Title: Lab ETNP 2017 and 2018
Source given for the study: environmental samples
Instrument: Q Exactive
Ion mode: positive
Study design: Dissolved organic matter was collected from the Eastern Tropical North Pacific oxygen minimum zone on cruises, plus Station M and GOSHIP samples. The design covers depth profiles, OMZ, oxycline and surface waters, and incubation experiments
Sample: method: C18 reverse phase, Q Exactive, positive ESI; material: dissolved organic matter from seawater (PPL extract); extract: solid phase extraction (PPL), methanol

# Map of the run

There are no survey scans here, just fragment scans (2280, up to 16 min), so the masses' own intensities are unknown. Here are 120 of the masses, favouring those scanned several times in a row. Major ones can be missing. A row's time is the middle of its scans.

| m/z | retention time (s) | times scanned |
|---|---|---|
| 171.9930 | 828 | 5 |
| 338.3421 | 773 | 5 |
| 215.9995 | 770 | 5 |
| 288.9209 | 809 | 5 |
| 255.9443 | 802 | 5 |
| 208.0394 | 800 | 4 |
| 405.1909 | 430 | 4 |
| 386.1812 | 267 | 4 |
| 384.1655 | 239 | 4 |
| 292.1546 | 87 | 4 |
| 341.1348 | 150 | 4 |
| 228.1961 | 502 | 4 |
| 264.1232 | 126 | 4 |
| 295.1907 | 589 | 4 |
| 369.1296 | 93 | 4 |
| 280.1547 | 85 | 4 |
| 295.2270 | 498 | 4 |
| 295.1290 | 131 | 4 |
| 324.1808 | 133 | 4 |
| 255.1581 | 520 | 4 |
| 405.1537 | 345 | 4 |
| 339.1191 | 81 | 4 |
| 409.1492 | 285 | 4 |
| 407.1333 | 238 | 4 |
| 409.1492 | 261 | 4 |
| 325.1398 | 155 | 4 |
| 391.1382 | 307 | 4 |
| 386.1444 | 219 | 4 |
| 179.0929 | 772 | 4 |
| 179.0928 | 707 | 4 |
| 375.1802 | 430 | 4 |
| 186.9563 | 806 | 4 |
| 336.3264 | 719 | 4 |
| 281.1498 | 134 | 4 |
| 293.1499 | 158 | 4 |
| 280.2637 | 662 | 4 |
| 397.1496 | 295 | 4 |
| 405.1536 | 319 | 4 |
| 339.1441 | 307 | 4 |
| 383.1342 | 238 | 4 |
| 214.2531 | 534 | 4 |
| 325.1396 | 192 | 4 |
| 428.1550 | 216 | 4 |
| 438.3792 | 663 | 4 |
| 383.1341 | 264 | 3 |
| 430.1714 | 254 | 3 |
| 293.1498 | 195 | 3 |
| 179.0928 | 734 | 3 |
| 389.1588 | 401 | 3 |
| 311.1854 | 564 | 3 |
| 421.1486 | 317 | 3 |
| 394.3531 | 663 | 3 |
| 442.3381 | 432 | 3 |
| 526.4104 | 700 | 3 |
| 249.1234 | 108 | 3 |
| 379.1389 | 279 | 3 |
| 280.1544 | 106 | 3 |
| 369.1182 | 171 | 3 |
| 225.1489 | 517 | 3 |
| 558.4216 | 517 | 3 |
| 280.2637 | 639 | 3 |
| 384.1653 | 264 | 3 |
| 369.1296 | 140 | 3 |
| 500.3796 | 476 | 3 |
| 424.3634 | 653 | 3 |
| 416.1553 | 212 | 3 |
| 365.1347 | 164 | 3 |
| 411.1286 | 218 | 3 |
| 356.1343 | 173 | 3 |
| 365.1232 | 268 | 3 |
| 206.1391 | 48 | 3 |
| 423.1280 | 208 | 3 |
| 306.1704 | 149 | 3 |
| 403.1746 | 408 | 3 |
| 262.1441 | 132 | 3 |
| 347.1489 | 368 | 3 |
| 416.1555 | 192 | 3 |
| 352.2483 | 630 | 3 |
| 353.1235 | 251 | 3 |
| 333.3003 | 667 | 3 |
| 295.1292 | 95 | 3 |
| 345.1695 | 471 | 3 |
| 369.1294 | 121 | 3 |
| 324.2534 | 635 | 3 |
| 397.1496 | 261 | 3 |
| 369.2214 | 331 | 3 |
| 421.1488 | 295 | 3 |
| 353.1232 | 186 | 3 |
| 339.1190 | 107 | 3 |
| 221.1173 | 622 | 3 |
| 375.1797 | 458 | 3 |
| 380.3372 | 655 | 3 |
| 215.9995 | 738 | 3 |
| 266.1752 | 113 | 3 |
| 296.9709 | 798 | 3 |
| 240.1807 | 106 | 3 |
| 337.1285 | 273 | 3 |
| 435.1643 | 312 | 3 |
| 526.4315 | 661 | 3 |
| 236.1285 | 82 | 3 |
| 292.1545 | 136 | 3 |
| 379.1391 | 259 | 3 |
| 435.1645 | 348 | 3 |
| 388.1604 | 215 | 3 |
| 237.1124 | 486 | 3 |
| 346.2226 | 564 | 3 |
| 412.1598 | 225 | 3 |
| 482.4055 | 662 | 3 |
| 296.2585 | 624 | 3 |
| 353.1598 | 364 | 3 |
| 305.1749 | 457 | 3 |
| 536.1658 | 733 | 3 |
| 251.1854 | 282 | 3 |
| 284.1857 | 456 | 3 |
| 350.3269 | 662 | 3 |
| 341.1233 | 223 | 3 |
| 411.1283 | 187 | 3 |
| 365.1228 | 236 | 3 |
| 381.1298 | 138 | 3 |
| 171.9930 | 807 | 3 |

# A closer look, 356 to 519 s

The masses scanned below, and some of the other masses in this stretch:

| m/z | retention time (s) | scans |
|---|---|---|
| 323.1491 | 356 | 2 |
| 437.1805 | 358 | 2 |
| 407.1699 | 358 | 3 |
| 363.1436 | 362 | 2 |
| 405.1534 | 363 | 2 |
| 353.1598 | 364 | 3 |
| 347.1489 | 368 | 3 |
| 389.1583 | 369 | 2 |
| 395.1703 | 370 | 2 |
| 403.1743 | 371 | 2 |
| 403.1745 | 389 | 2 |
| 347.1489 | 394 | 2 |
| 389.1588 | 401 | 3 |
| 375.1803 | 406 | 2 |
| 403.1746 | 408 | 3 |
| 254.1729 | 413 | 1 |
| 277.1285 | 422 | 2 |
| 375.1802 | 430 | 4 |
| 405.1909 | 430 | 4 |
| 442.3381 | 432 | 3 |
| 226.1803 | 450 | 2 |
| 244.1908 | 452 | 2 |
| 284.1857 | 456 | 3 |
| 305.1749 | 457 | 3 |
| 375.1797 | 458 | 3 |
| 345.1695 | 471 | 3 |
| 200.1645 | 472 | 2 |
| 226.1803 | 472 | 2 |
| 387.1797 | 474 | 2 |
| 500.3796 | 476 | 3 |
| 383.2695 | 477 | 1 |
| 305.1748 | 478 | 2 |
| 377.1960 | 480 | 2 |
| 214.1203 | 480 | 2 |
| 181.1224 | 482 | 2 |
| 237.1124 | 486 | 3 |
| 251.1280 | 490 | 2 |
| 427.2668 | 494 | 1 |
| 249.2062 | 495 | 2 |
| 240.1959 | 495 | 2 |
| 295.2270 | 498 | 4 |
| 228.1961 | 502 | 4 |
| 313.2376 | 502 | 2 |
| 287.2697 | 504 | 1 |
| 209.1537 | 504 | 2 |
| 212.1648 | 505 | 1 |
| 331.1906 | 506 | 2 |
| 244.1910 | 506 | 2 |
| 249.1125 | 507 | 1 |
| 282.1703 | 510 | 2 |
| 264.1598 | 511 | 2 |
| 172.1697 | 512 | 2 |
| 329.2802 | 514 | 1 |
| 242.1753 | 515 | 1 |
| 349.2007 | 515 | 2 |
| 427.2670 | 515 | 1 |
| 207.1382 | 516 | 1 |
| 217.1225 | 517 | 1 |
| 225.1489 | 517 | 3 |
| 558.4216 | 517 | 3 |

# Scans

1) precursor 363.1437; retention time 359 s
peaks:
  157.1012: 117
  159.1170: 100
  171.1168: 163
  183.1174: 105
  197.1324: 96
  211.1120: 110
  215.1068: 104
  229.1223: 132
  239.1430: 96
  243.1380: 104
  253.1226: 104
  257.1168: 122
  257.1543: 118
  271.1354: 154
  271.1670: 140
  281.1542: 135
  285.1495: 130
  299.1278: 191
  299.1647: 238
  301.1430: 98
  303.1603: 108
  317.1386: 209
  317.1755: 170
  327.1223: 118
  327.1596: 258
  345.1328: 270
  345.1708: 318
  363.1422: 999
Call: Likely formula C19H22O7 ([M+H]+, ion C19H23O7+). (p = 0.89).
Peak formulas, by exact mass: 363.1422 C19H23O7+ (precursor); 345.1328 C19H21O6+; 327.1223 C19H19O5+; 317.1386 C18H21O5+; 301.1430 C18H21O4+; 299.1278 C18H19O4+; 285.1495 C18H21O3+; 257.1543 C17H21O2+; 257.1168 C16H17O3+; 253.1226 C17H17O2+; 243.1380 C16H19O2+; 239.1430 C17H19O+; 229.1223 C15H17O2+; 215.1068 C14H15O2+; 211.1120 C15H15O+; 197.1324 C15H17+; 183.1174 C14H15+; 171.1168 C13H15+; 159.1170 C12H15+; 157.1012 C12H13+

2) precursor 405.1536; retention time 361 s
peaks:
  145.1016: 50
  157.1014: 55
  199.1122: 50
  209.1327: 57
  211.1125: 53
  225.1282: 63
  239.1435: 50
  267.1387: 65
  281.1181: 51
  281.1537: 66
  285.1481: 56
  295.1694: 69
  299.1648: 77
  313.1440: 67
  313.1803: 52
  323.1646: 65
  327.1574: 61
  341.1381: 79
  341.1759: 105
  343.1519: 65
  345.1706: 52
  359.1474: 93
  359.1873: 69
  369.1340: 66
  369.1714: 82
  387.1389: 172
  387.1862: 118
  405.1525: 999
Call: Tentative composition C21H25O8+. This scan alone may not settle the call. (p = 0.79).
Peak formulas, by exact mass: 405.1525 C21H25O8+ (precursor); 369.1340 C21H21O6+; 341.1381 C20H21O5+; 313.1440 C19H21O4+; 299.1648 C19H23O3+; 285.1481 C18H21O3+; 281.1537 C19H21O2+; 281.1181 C18H17O3+; 267.1387 C18H19O2+; 239.1435 C17H19O+; 225.1282 C16H17O+; 211.1125 C15H15O+; 209.1327 C16H17+; 199.1122 C14H15O+; 157.1014 C12H13+; 145.1016 C11H13+

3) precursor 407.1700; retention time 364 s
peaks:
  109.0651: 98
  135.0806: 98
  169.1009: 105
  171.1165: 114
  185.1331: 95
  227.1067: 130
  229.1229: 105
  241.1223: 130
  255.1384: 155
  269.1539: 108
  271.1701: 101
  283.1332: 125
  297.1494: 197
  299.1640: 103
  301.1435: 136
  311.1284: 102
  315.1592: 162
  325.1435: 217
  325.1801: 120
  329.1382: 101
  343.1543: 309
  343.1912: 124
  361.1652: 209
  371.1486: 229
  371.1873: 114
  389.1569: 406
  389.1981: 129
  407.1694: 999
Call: Likely formula C21H26O8 ([M+H]+, ion C21H27O8+). (p = 0.83).
Peak formulas, by exact mass: 407.1694 C21H27O8+ (precursor); 371.1486 C21H23O6+; 361.1652 C20H25O6+; 343.1543 C20H23O5+; 329.1382 C19H21O5+; 325.1435 C20H21O4+; 315.1592 C19H23O4+; 311.1284 C19H19O4+; 301.1435 C18H21O4+; 299.1640 C19H23O3+; 297.1494 C19H21O3+; 283.1332 C18H19O3+; 271.1701 C18H23O2+; 269.1539 C18H21O2+; 255.1384 C17H19O2+; 241.1223 C16H17O2+; 229.1229 C15H17O2+; 227.1067 C15H15O2+; 185.1331 C14H17+; 171.1165 C13H15+; 169.1009 C13H13+; 135.0806 C9H11O+; 109.0651 C7H9O+

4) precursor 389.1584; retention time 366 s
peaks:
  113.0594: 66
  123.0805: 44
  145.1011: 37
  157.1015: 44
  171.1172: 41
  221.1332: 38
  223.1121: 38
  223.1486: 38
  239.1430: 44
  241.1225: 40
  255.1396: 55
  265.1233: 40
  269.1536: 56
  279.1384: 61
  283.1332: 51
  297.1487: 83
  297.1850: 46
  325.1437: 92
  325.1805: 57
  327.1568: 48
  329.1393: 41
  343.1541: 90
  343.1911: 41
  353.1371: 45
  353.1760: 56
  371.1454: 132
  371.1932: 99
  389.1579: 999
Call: Tentative composition C21H25O7+. This scan alone may not settle the call. (p = 0.82).
Peak formulas, by exact mass: 389.1579 C21H25O7+ (precursor); 343.1541 C20H23O5+; 329.1393 C19H21O5+; 325.1437 C20H21O4+; 297.1487 C19H21O3+; 283.1332 C18H19O3+; 279.1384 C19H19O2+; 269.1536 C18H21O2+; 265.1233 C18H17O2+; 241.1225 C16H17O2+; 239.1430 C17H19O+; 223.1486 C17H19+; 223.1121 C16H15O+; 221.1332 C17H17+; 171.1172 C13H15+; 157.1015 C12H13+; 145.1011 C11H13+; 123.0805 C8H11O+; 113.0594 C6H9O2+

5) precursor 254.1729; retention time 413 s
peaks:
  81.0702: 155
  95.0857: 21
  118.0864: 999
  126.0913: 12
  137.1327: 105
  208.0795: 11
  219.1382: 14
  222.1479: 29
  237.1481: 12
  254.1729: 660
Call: Formula candidates: C12H25NNaO3+ 0.17. Small ions: 118.0864 C5H12NO2+.

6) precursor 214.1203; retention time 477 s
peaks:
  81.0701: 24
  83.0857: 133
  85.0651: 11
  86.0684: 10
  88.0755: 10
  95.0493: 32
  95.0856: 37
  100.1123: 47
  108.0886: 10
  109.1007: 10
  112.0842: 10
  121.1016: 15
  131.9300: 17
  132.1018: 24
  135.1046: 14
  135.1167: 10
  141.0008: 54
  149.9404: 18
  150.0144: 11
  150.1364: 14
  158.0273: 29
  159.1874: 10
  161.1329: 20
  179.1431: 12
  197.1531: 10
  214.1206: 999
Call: Likely DEET, CCN(CC)C(=O)c1cccc(C)c1 (C12H17NO, [M+Na]+). This ion alone may not settle the call. (p = 0.84).
Peak formulas, by exact mass: 214.1206 C12H17NNaO+ (precursor); 161.1329 C12H17+; 135.1167 C10H15+; 135.1046 C9H13N+•; 121.1016 C9H13+; 109.1007 C8H13+; 100.1123 C6H14N+; 95.0856 C7H11+; 95.0493 C6H7O+; 88.0755 C4H10NO+; 85.0651 C5H9O+; 83.0857 C6H11+; 81.0701 C6H9+

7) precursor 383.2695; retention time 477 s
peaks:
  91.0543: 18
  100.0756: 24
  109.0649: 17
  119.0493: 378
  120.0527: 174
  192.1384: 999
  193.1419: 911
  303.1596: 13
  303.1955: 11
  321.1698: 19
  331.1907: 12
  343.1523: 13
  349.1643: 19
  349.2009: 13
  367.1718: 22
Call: Appears at about the same time as scan 6, and the two masses fit one molecule, C12H17NO, as [M+Na]+ there and [2M+H]+ here. Likely DEET, CCN(CC)C(=O)c1cccc(C)c1 (C12H17NO, [2M+H]+). (p = 0.81). Likely class: Benzene and substituted derivatives. This ion alone may not settle the call.
Peak formulas, by exact mass: 192.1384 C12H18NO+; 119.0493 C8H7O+ from *C(=O)c1cccc(C)c1

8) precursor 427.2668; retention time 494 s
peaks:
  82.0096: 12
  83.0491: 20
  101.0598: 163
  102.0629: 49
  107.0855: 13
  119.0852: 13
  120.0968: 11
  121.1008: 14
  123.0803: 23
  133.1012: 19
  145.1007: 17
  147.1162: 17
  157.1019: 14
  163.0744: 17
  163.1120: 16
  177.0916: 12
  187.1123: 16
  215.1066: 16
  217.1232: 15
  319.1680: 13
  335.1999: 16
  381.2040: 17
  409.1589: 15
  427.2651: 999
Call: Likely formula C21H40O7 ([M+Na]+, ion C21H40NaO7+). This ion alone may not settle the call. (p = 0.93).
Peak formulas, by exact mass: 427.2651 C21H40NaO7+ (precursor); 217.1232 C14H17O2+; 215.1066 C14H15O2+; 187.1123 C13H15O+; 177.0916 C11H13O2+; 163.1120 C11H15O+; 157.1019 C12H13+; 147.1162 C11H15+; 145.1007 C11H13+; 133.1012 C10H13+; 123.0803 C8H11O+; 121.1008 C9H13+; 119.0852 C9H11+; 107.0855 C8H11+; 101.0598 C5H9O2+; 83.0491 C5H7O+

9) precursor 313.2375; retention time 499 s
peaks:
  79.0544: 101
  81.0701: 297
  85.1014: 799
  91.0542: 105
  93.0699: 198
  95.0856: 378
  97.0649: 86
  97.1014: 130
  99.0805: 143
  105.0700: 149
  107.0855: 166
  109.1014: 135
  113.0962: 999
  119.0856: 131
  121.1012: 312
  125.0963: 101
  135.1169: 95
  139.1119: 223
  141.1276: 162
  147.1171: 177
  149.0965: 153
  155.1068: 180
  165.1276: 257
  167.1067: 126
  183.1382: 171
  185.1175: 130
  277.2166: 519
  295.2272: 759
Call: The ion is C18H33O4+. (p = 0.99).
Ranked candidates for C18H32O4 [M+H]+: 10,12-dioxooctadecanoic acid, CCCCCCC(=O)CC(=O)CCCCCCCCC(=O)O 0.13; something else 0.87
Peak formulas, by exact mass: 295.2272 C18H31O3+; 277.2166 C18H29O2+; 185.1175 C10H17O3+; 183.1382 C11H19O2+; 167.1067 C10H15O2+; 165.1276 C11H17O+; 155.1068 C9H15O2+; 149.0965 C10H13O+; 147.1171 C11H15+; 141.1276 C9H17O+; 139.1119 C9H15O+; 135.1169 C10H15+; 125.0963 C8H13O+; 121.1012 C9H13+; 119.0856 C9H11+; 113.0962 C7H13O+; 109.1014 C8H13+; 107.0855 C8H11+; 105.0700 C8H9+; 99.0805 C6H11O+; 97.1014 C7H13+; 97.0649 C6H9O+; 95.0856 C7H11+; 93.0699 C7H9+; 91.0542 C7H7+; 85.1014 C6H13+; 81.0701 C6H9+; 79.0544 C6H7+

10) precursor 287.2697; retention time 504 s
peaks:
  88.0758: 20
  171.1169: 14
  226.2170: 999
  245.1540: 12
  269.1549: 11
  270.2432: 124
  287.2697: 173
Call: Likely formula C16H34N2O2 ([M+H]+, ion C16H35N2O2+). (p = 0.99).
Ranked candidates for C16H34N2O2 [M+H]+: N-[2-(2-hydroxyethylamino)ethyl]dodecanamide, CCCCCCCCCCCC(=O)NCCNCCO 0.46; something else 0.54
Peak formulas, by exact mass: 287.2697 C16H35N2O2+ (precursor); 270.2432 C16H32NO2+; 226.2170 C14H28NO+

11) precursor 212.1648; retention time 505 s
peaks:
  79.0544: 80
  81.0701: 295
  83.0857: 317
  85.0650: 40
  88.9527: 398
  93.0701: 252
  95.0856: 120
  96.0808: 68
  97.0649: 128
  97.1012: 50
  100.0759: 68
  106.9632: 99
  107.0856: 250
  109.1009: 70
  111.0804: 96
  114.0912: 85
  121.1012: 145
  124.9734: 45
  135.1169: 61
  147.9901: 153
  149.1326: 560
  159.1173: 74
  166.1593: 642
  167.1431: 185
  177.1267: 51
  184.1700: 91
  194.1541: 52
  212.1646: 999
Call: The ion is C12H22NO2+. (p = 1.00).
Ranked candidates: azacyclotridecane-2,13-dione, O=C1CCCCCCCCCCC(=O)N1 as [M+H]+ 0.16; 12-amino-12-oxododecanoic acid, NC(=O)CCCCCCCCCCC(=O)O as [M+H-H2O]+ (in silico) 0.09; something else 0.75
Peak formulas, by exact mass: 212.1646 C12H22NO2+ (precursor); 194.1541 C12H20NO+; 184.1700 C11H22NO+; 177.1267 C12H17O+; 167.1431 C11H19O+; 166.1593 C11H20N+; 159.1173 C12H15+; 149.1326 C11H17+; 135.1169 C10H15+; 121.1012 C9H13+; 114.0912 C6H12NO+; 111.0804 C7H11O+; 109.1009 C8H13+; 107.0856 C8H11+; 100.0759 C5H10NO+; 97.1012 C7H13+; 97.0649 C6H9O+; 96.0808 C6H10N+; 95.0856 C7H11+; 93.0701 C7H9+; 85.0650 C5H9O+; 83.0857 C6H11+; 81.0701 C6H9+; 79.0544 C6H7+

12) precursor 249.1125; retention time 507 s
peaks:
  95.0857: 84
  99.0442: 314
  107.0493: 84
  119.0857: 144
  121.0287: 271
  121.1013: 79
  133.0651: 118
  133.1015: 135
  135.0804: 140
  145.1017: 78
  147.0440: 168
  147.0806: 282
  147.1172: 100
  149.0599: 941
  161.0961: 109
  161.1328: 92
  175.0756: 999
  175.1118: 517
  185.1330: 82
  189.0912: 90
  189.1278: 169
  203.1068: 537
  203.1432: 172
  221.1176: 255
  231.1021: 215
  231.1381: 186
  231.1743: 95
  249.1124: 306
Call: The ion is C14H17O4+. (p = 1.00).
Peak formulas, by exact mass: 249.1124 C14H17O4+ (precursor); 231.1021 C14H15O3+; 221.1176 C13H17O3+; 203.1068 C13H15O2+; 189.0912 C12H13O2+; 175.1118 C12H15O+; 175.0756 C11H11O2+; 161.1328 C12H17+; 161.0961 C11H13O+; 149.0599 C9H9O2+; 147.1172 C11H15+; 147.0806 C10H11O+; 147.0440 C9H7O2+; 145.1017 C11H13+; 135.0804 C9H11O+; 133.1015 C10H13+; 133.0651 C9H9O+; 121.1013 C9H13+; 121.0287 C7H5O2+; 119.0857 C9H11+; 107.0493 C7H7O+; 99.0442 C5H7O2+; 95.0857 C7H11+

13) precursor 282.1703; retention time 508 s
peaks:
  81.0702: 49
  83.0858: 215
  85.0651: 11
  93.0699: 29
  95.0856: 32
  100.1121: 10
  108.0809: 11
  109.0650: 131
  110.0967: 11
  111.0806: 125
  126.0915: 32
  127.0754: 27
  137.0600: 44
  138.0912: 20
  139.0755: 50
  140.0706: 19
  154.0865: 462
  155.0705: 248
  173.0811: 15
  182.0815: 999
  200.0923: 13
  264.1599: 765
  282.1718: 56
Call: Likely formula C15H23NO4 ([M+H]+, ion C15H24NO4+). (p = 0.93).
Peak formulas, by exact mass: 282.1718 C15H24NO4+ (precursor); 264.1599 C15H22NO3+; 182.0815 C9H12NO3+; 155.0705 C8H11O3+; 154.0865 C8H12NO2+; 139.0755 C8H11O2+; 137.0600 C8H9O2+; 111.0806 C7H11O+; 109.0650 C7H9O+; 83.0858 C6H11+; 81.0702 C6H9+

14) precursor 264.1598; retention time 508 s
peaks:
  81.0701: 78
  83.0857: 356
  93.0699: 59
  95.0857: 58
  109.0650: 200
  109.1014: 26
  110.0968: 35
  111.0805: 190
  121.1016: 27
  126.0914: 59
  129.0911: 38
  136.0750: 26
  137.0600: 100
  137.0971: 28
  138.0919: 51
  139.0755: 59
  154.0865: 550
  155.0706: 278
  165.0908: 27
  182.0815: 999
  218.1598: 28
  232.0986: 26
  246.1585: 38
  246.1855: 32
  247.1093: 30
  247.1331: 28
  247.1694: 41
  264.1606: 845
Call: Elutes with scan 13, and the two masses fit one molecule, C15H23NO4, as [M+H]+ there and [M+H-H2O]+ here. So this ion is probably C15H22NO3+.
Peak formulas, by exact mass: 264.1606 C15H22NO3+ (precursor); 182.0815 C9H12NO3+; 155.0706 C8H11O3+; 154.0865 C8H12NO2+; 139.0755 C8H11O2+; 138.0919 C8H12NO+; 137.0600 C8H9O2+; 126.0914 C7H12NO+; 111.0805 C7H11O+; 109.0650 C7H9O+; 95.0857 C7H11+; 93.0699 C7H9+; 83.0857 C6H11+; 81.0701 C6H9+

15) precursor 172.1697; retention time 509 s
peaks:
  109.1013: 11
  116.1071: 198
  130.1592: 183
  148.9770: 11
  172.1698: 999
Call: Likely formula C10H21NO ([M+H]+, ion C10H22NO+). (p = 0.98). Likely class: Carboxylic acids and derivatives.
Ranked candidates for C10H21NO [M+H]+: N,N-Dibutylacetamide, CCCCN(CCCC)C(C)=O 0.17; something else 0.83
Peak formulas, by exact mass: 172.1698 C10H22NO+ (precursor); 130.1592 C8H20N+; 116.1071 C6H14NO+; 109.1013 C8H13+

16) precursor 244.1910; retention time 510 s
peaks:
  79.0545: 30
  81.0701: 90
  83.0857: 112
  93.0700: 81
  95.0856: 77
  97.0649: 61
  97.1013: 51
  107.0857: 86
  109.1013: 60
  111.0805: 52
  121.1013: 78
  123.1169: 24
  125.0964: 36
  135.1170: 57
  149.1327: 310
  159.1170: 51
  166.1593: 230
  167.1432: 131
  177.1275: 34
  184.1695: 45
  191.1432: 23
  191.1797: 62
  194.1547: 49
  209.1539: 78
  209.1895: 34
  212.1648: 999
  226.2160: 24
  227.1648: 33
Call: The ion is C13H26NO3+. (p = 1.00). Likely class: Fatty Acyls.
Peak formulas, by exact mass: 212.1648 C12H22NO2+; 209.1539 C13H21O2+; 194.1547 C12H20NO+; 184.1695 C11H22NO+; 167.1432 C11H19O+; 166.1593 C11H20N+; 159.1170 C12H15+; 149.1327 C11H17+; 135.1170 C10H15+; 121.1013 C9H13+; 111.0805 C7H11O+; 109.1013 C8H13+; 107.0857 C8H11+; 97.1013 C7H13+; 97.0649 C6H9O+; 95.0856 C7H11+; 93.0700 C7H9+; 83.0857 C6H11+; 81.0701 C6H9+

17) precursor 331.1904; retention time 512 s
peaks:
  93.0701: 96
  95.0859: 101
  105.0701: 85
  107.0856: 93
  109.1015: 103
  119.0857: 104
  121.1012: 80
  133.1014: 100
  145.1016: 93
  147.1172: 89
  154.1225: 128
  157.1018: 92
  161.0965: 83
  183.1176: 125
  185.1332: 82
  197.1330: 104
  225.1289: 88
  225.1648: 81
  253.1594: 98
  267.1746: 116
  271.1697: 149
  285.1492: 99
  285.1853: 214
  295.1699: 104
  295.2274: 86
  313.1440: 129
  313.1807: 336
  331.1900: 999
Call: The ion is C20H27O4+. (p = 1.00).
Peak formulas, by exact mass: 331.1900 C20H27O4+ (precursor); 313.1807 C20H25O3+; 295.1699 C20H23O2+; 285.1853 C19H25O2+; 285.1492 C18H21O3+; 271.1697 C18H23O2+; 267.1746 C19H23O+; 253.1594 C18H21O+; 225.1648 C17H21+; 197.1330 C15H17+; 185.1332 C14H17+; 183.1176 C14H15+; 161.0965 C11H13O+; 157.1018 C12H13+; 147.1172 C11H15+; 145.1016 C11H13+; 133.1014 C10H13+; 121.1012 C9H13+; 119.0857 C9H11+; 109.1015 C8H13+; 107.0856 C8H11+; 105.0701 C8H9+; 95.0859 C7H11+; 93.0701 C7H9+

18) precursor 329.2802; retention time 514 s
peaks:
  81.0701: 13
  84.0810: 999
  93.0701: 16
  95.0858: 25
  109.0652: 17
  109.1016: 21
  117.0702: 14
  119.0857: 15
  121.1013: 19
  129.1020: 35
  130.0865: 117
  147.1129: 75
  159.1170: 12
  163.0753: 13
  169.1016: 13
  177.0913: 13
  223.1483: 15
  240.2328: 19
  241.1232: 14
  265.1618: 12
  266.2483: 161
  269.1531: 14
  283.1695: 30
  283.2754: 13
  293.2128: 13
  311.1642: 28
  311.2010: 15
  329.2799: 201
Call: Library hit: Lauroyl Lysine; C18H36N2O3; [M+H]+; CCCCCCCCCCCC(=O)NCCCCC(N)C(=O)O. Branching and double-bond position are not determined by this spectrum.
Peak formulas, by exact mass: 329.2799 C18H37N2O3+ (precursor); 266.2483 C17H32NO+; 147.1129 C6H15N2O2+; 130.0865 C6H12NO2+; 129.1020 C6H13N2O+; 84.0810 C5H10N+

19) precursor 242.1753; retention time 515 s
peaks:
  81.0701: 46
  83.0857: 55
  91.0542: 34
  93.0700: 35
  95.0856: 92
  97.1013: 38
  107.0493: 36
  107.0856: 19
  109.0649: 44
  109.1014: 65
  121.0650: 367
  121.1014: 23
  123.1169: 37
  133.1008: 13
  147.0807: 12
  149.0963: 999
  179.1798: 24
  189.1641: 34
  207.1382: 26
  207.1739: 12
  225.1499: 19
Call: The ion is C13H24NO3+. (p = 0.99).
Peak formulas, by exact mass: 149.0963 C10H13O+; 121.0650 C8H9O+; 109.1014 C8H13+; 109.0649 C7H9O+; 95.0856 C7H11+; 83.0857 C6H11+; 81.0701 C6H9+

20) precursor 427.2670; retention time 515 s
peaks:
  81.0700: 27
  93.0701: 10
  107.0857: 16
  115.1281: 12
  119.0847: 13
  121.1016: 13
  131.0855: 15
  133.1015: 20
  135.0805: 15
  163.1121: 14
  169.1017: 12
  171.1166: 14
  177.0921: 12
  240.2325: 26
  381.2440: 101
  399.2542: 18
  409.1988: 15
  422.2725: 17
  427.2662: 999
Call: The ion is C21H40NaO7+. This ion alone may not settle the call.

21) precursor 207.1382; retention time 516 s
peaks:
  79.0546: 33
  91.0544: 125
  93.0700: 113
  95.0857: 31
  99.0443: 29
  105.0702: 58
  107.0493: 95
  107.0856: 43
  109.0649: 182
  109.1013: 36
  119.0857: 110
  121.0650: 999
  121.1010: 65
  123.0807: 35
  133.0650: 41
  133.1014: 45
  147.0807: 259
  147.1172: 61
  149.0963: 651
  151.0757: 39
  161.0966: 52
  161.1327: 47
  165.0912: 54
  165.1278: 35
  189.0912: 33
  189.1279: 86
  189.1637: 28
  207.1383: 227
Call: The ion is C13H19O2+. (p = 0.99).
Peak formulas, by exact mass: 207.1383 C13H19O2+ (precursor); 189.1279 C13H17O+; 165.0912 C10H13O2+; 161.1327 C12H17+; 161.0966 C11H13O+; 149.0963 C10H13O+; 147.1172 C11H15+; 147.0807 C10H11O+; 133.1014 C10H13+; 133.0650 C9H9O+; 121.1010 C9H13+; 121.0650 C8H9O+; 119.0857 C9H11+; 109.0649 C7H9O+; 107.0856 C8H11+; 107.0493 C7H7O+; 105.0702 C8H9+; 93.0700 C7H9+; 91.0544 C7H7+

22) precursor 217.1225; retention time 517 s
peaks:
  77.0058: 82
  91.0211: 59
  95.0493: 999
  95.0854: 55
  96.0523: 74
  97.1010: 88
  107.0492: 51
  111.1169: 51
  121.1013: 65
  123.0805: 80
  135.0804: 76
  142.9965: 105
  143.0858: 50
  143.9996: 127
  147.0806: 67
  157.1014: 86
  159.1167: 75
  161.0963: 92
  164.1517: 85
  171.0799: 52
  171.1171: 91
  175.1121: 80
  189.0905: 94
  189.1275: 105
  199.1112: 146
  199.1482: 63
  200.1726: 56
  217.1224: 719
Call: The ion is C14H17O2+. (p = 1.00).
Peak formulas, by exact mass: 217.1224 C14H17O2+ (precursor); 199.1112 C14H15O+; 189.1275 C13H17O+; 189.0905 C12H13O2+; 175.1121 C12H15O+; 171.1171 C13H15+; 171.0799 C12H11O+; 161.0963 C11H13O+; 159.1167 C12H15+; 157.1014 C12H13+; 147.0806 C10H11O+; 143.0858 C11H11+; 135.0804 C9H11O+; 123.0805 C8H11O+; 121.1013 C9H13+; 107.0492 C7H7O+; 97.1010 C7H13+; 95.0854 C7H11+; 95.0493 C6H7O+

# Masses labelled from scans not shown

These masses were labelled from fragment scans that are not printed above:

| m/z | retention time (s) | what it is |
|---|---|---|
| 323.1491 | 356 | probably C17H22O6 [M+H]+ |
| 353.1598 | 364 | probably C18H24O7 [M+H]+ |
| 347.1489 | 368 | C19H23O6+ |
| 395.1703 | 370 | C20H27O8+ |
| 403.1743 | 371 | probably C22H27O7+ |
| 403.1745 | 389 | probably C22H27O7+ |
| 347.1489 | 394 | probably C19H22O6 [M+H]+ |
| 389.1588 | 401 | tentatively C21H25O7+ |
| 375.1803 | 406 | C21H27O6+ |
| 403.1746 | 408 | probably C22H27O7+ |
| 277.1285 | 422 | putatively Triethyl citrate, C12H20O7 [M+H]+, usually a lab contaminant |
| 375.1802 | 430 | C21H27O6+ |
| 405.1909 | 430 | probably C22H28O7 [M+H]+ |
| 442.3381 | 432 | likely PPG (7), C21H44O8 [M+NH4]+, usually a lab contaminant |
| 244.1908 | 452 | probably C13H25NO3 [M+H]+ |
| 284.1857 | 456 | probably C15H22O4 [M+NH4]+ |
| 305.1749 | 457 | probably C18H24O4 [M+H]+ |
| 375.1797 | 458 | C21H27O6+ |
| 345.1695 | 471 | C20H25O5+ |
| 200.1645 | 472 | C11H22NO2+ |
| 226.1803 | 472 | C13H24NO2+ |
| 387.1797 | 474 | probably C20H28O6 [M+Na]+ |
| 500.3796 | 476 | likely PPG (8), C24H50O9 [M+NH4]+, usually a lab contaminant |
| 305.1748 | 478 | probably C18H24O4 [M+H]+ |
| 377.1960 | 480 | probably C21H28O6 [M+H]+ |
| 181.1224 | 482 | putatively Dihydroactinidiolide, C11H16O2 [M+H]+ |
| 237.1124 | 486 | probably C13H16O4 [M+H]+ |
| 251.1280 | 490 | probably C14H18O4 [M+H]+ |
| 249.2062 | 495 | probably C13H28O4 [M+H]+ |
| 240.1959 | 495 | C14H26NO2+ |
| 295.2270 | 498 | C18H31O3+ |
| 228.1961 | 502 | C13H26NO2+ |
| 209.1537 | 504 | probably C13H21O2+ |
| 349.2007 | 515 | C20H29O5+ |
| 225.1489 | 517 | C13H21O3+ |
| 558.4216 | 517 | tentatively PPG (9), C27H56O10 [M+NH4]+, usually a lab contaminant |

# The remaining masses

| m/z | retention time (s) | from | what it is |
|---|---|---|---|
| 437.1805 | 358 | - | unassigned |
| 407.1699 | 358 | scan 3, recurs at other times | probably C21H26O8 [M+H]+ (perhaps background, or a peak's tail) |
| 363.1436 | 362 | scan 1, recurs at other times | probably C19H22O7 [M+H]+ (perhaps background, or a peak's tail) |
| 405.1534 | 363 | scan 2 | tentatively C21H25O8+ |
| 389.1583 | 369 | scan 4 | tentatively C21H25O7+ |
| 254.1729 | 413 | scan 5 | unassigned |
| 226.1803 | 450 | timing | probably [M+H-H2O]+ of the molecule that gives 244.1908 (C13H25NO3) |
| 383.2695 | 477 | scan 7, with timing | probably [2M+H]+ of the molecule that gives 214.1203 (likely DEET) |
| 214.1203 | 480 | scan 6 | likely DEET, C12H17NO [M+Na]+ |
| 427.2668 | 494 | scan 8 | probably C21H40O7 [M+Na]+ |
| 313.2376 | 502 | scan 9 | C18H33O4+ |
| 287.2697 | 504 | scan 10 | probably C16H34N2O2 [M+H]+ |
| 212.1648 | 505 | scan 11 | C12H22NO2+ |
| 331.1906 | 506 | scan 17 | C20H27O4+ |
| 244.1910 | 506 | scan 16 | C13H26NO3+ |
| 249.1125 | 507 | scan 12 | C14H17O4+ |
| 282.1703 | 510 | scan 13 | probably C15H23NO4 [M+H]+ |
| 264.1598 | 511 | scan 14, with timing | probably [M+H-H2O]+ of the molecule that gives 282.1703 (C15H23NO4) |
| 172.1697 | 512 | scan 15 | probably C10H21NO [M+H]+ |
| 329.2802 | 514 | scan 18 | putatively Lauroyl Lysine or an isomer, C18H36N2O3 [M+H]+ |
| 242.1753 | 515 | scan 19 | C13H24NO3+ |
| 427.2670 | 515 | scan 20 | probably C21H40NaO7+ |
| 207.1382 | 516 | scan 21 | C13H19O2+ |
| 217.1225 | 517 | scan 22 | C14H17O2+ |

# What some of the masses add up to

- At 452 s, 2 masses probably come from one molecule, C13H25NO3: 244.1908 [M+H]+ and 226.1803 [M+H-H2O]+.
- At 480 s, 2 masses probably come from one molecule, likely DEET (C12H17NO): 214.1203 [M+Na]+ and 383.2695 [2M+H]+.
- At 510 s, 2 masses probably come from one molecule, C15H23NO4: 282.1703 [M+H]+ and 264.1598 [M+H-H2O]+.